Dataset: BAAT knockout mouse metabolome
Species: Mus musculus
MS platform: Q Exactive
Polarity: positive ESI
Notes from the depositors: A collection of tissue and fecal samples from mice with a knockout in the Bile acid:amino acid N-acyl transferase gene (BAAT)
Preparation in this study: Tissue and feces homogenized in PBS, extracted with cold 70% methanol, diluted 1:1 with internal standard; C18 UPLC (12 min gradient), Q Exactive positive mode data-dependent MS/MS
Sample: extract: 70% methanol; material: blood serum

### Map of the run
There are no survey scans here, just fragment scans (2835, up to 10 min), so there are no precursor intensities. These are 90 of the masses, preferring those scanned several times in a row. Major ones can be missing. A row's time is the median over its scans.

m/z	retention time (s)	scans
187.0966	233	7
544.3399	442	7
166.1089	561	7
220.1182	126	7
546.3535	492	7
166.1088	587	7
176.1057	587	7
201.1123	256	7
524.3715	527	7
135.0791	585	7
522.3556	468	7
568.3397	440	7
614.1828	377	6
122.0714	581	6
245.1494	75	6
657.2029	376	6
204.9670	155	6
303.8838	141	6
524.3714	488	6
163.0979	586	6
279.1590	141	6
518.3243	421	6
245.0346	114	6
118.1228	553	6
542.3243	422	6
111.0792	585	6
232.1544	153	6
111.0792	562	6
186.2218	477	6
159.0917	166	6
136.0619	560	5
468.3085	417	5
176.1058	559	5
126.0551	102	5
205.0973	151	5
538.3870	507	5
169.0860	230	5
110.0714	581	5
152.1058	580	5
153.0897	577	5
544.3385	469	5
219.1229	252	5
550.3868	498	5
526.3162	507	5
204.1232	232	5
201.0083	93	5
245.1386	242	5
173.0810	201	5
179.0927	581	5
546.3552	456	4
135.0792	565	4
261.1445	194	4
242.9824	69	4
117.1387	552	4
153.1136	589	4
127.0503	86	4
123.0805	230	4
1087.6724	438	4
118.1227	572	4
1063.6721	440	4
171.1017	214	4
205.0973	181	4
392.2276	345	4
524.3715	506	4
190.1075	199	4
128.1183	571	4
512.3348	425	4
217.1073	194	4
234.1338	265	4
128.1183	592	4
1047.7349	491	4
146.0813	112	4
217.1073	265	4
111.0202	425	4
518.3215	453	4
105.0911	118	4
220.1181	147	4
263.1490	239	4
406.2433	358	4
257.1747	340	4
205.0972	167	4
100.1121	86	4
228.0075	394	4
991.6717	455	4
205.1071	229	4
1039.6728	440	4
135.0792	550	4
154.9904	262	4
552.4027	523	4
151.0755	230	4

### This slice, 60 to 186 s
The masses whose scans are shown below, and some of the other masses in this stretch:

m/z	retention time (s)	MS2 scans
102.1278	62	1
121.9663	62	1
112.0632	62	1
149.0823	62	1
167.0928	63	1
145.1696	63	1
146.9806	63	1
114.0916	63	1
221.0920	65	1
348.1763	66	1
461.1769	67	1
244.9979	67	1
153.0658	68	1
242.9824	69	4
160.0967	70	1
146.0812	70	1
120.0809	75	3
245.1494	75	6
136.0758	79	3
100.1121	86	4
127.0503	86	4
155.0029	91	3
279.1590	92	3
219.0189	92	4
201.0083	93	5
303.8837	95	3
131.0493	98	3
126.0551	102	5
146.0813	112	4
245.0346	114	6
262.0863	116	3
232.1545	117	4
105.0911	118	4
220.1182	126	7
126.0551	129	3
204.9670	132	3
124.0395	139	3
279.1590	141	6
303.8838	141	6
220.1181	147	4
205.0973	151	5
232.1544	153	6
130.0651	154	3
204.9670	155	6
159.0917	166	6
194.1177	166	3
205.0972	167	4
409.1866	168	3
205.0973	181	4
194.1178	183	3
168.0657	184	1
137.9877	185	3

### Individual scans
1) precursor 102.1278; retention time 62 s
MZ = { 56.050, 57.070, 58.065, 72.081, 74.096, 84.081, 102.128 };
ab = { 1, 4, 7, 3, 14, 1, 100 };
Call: Likely Triethylamine, CCN(CC)CC (C6H15N, [M+H]+).
Peak formulas, by exact mass: 57.070 C4H9+; 58.065 C3H8N+; 72.081 C4H10N+; 74.096 C4H12N+; 102.128 precursor
Candidates for C6H15N [M+H]+, with the chance of each: 0.77 Triethylamine, CCN(CC)CC; 0.23 none of these

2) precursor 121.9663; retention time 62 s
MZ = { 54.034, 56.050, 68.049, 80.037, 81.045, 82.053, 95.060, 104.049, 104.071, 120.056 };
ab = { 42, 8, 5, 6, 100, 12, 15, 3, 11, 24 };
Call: Formula: undetermined. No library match.

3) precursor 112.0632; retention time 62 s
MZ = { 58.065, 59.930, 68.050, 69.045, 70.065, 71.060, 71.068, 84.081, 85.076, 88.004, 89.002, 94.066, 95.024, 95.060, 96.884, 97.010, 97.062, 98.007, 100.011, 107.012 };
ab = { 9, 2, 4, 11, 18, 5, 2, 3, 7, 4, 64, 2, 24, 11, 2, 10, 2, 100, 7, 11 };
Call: Low-mass fragments fit 95.060 C5H7N2+, 70.065 C4H8N+, 69.045 C3H5N2+, 58.065 C3H8N+. Often a marker: 70.065 (proline immonium); isomers are possible. Formula: undetermined. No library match.

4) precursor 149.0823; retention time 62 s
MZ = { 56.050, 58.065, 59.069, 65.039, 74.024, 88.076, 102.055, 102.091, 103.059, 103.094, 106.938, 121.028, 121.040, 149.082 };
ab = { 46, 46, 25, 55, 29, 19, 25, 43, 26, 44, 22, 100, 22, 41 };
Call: Composition C7H9N4+; not identified further. A better scan would help confirm this.

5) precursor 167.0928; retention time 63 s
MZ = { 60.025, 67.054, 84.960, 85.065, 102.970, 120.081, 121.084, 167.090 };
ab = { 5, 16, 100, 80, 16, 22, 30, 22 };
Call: Best ion formula, uncertain: C7H11N4O+. A better scan would help confirm this.

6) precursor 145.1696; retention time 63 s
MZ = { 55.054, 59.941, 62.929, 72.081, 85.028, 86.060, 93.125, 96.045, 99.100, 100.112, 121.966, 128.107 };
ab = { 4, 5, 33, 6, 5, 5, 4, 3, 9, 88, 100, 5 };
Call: Best ion formula, uncertain: C8H21N2+. Some main peaks are unassigned, so the spectrum may be mixed.

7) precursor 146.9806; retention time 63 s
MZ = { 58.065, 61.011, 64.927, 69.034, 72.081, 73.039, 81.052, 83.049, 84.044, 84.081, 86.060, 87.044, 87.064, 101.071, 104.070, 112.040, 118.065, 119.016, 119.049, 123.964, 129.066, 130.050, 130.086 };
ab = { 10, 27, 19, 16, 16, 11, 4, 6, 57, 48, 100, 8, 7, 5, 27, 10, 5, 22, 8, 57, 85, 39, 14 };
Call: Likely inorganic or metal-containing ion. A better scan would help confirm this.

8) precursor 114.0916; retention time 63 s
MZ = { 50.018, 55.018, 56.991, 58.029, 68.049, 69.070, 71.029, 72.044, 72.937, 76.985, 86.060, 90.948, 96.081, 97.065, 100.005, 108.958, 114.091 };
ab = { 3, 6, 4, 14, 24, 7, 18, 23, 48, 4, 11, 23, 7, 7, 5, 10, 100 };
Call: Best ion formula, uncertain: C6H12NO+.

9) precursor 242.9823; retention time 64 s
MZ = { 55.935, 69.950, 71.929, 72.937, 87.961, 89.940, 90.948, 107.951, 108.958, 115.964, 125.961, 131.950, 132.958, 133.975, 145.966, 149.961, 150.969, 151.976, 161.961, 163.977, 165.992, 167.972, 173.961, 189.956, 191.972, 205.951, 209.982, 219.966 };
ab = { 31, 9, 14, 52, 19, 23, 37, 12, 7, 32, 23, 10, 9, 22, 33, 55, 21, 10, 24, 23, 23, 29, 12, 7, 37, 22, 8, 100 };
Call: Likely inorganic or metal-containing ion.

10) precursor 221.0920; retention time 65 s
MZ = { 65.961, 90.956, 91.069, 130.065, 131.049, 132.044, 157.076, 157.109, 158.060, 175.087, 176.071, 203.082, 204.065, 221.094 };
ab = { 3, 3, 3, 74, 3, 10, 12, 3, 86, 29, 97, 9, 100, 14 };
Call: Tentatively Oxindolylalanine, NC(CC1C(=O)Nc2ccccc21)C(=O)O (C11H12N2O3, [M+H]+).
Peak formulas, by exact mass: 130.065 C9H8N+; 132.044 C8H6NO+; 157.076 C10H9N2+; 158.060 C10H8NO+; 175.087 C10H11N2O+; 176.071 C10H10NO2+; 203.082 C11H11N2O2+; 204.065 C11H10NO3+; 221.094 precursor
Candidates for C11H12N2O3 [M+H]+, with the chance of each: 0.60 Oxindolylalanine, NC(CC1C(=O)Nc2ccccc21)C(=O)O; 0.04 2-amino-3-(5-hydroxy-1H-indol-4-yl)propanoic acid, NC(Cc1c(O)ccc2[nH]ccc12)C(=O)O; 0.03 3-(4-oxo-2,3-dihydro-1H-quinazolin-2-yl)propanoic acid, O=C(O)CCC1NC(=O)c2ccccc2N1; 0.33 none of these

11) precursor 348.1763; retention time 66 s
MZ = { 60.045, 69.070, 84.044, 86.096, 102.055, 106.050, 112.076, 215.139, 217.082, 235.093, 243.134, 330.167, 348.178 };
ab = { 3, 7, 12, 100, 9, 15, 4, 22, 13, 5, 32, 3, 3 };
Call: Tentatively Ile-Glu-Ser, CCC(C)C(N)C(=O)NC(CCC(=O)O)C(=O)NC(CO)C(=O)O or a related isomer (C14H25N3O7, [M+H]+).
Peak formulas, by exact mass: 69.070 C5H9+; 84.044 C4H6NO+; 86.096 C5H12N+; 102.055 C4H8NO2+; 106.050 C3H8NO3+; 112.076 C6H10NO+; 215.139 C10H19N2O3+; 217.082 C8H13N2O5+; 235.093 C8H15N2O6+; 243.134 C11H19N2O4+; 348.178 precursor

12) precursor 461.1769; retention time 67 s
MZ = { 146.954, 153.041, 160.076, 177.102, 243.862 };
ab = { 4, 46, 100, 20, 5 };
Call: Tentative formulas, best first: C23H30ClN4O2S+, score 0.23. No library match.

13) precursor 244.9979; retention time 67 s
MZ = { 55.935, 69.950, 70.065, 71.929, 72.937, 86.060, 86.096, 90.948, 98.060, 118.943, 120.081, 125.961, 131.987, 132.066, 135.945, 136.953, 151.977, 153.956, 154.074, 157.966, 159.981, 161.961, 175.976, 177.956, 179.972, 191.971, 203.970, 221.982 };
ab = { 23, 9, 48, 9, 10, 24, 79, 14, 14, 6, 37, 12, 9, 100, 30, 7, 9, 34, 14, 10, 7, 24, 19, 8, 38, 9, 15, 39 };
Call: Likely inorganic or metal-containing ion.

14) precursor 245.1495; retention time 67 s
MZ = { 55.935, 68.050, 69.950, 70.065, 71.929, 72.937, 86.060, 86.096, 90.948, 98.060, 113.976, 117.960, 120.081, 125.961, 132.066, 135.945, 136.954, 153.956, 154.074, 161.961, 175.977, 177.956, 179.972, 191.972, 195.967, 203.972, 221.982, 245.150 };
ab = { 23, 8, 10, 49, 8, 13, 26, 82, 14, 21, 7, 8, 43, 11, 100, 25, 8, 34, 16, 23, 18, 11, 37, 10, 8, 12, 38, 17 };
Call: Likely formula C11H20N2O4 ([M+H]+, ion C11H21N2O4+).
Peak formulas, by exact mass: 68.050 C4H6N+; 70.065 C4H8N+; 86.060 C4H8NO+; 86.096 C5H12N+; 98.060 C5H8NO+; 132.066 C5H10NO3+; 154.074 C7H10N2O2+•; 245.150 precursor

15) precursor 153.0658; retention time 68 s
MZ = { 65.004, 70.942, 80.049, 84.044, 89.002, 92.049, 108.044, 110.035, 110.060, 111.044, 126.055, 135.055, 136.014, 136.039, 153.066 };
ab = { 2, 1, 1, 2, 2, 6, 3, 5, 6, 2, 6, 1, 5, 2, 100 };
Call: Likely N1-Methyl-2-pyridone-5-carboxamide, Cn1cc(C(N)=O)ccc1=O (C7H8N2O2, [M+H]+).
Peak formulas, by exact mass: 80.049 C5H6N+; 84.044 C4H6NO+; 92.049 C6H6N+; 108.044 C6H6NO+; 110.060 C6H8NO+; 111.044 C6H7O2+; 126.055 C6H8NO2+; 135.055 C7H7N2O+; 136.039 C7H6NO2+; 153.066 precursor
Candidates for C7H8N2O2 [M+H]+, with the chance of each: 0.89 N1-Methyl-2-pyridone-5-carboxamide, Cn1cc(C(N)=O)ccc1=O; 0.05 N1-Methyl-4-pyridone-3-carboxamide, Cn1ccc(=O)c(C(N)=O)c1; 0.06 none of these

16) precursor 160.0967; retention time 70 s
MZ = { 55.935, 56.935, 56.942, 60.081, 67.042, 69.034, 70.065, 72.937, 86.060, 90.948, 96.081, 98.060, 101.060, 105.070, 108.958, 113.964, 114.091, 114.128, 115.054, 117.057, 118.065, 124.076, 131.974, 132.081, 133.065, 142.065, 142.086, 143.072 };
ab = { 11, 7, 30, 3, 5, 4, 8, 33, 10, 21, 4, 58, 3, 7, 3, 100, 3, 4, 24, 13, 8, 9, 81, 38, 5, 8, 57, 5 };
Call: Likely formula C7H13NO3 ([M+H]+, ion C7H14NO3+).

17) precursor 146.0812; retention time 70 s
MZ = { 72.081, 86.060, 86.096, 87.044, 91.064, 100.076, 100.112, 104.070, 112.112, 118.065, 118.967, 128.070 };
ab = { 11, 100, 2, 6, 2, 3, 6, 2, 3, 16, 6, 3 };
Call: Likely 4-acetamidobutanoate, CC(=O)NCCCC(=O)O (C6H11NO3, [M+H]+).
Peak formulas, by exact mass: 72.081 C4H10N+; 86.060 C4H8NO+; 87.044 C4H7O2+
Candidates for C6H11NO3 [M+H]+, with the chance of each: 0.73 4-acetamidobutanoate, CC(=O)NCCCC(=O)O; 0.27 none of these

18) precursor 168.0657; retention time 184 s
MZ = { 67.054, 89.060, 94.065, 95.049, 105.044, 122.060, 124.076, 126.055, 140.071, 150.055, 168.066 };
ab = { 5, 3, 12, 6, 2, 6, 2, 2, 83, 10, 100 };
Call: Likely formula C8H9NO3 ([M+H]+, ion C8H10NO3+).
Peak formulas, by exact mass: 67.054 C5H7+; 94.065 C6H8N+; 95.049 C6H7O+; 122.060 C7H8NO+; 140.071 C7H10NO2+; 150.055 C8H8NO2+; 168.066 precursor

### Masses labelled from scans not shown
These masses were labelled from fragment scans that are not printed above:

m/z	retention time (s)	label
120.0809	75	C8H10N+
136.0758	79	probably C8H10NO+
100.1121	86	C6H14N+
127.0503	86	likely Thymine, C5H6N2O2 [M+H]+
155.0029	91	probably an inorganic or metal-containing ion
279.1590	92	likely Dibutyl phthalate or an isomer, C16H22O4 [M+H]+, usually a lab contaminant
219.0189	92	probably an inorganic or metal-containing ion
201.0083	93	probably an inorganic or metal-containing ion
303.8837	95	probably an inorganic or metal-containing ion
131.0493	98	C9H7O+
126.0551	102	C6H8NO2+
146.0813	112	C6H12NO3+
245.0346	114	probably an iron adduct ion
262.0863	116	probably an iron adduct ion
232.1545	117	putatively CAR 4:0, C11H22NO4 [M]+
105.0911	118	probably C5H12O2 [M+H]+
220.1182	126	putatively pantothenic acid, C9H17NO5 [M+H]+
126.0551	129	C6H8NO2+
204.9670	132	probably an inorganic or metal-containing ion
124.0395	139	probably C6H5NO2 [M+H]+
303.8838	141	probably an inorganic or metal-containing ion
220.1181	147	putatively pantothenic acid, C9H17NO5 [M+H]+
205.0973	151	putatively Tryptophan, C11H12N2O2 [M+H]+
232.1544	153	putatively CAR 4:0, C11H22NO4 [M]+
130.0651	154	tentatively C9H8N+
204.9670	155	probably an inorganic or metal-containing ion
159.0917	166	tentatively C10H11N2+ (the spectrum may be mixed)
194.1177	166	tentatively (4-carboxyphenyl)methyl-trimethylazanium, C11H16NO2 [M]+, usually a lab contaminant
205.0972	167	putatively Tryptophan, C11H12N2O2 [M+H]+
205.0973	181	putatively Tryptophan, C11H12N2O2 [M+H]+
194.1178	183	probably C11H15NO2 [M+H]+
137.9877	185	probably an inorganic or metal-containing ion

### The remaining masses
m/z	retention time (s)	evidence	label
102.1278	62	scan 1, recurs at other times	likely Triethylamine, C6H15N [M+H]+, usually a lab contaminant (perhaps background, or a peak's tail)
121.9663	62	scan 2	not assigned
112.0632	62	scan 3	not assigned
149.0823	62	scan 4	probably C7H9N4+
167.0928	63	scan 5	tentatively C7H11N4O+
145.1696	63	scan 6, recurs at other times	tentatively C8H21N2+ (the spectrum may be mixed) (perhaps background, or a peak's tail)
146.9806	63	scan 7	probably an inorganic or metal-containing ion
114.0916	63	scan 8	tentatively C6H12NO+
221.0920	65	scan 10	tentatively Oxindolylalanine, C11H12N2O3 [M+H]+
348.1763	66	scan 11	tentatively Ile-Glu-Ser or an isomer, C14H25N3O7 [M+H]+
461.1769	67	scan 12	not assigned
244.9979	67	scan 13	probably an inorganic or metal-containing ion
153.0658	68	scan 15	likely N1-Methyl-2-pyridone-5-carboxamide, C7H8N2O2 [M+H]+
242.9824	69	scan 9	probably an inorganic or metal-containing ion
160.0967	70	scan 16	probably C7H13NO3 [M+H]+
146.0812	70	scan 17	likely 4-acetamidobutanoate, C6H11NO3 [M+H]+
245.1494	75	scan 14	probably C11H20N2O4 [M+H]+
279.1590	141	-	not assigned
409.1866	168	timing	probably [2M+H]+ of the molecule that gives 205.0972 (putatively Tryptophan)
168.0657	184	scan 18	probably C8H9NO3 [M+H]+

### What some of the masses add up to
- At 167 s, 2 masses probably come from one molecule, putatively Tryptophan (C11H12N2O2): 205.0972 [M+H]+ and 409.1866 [2M+H]+.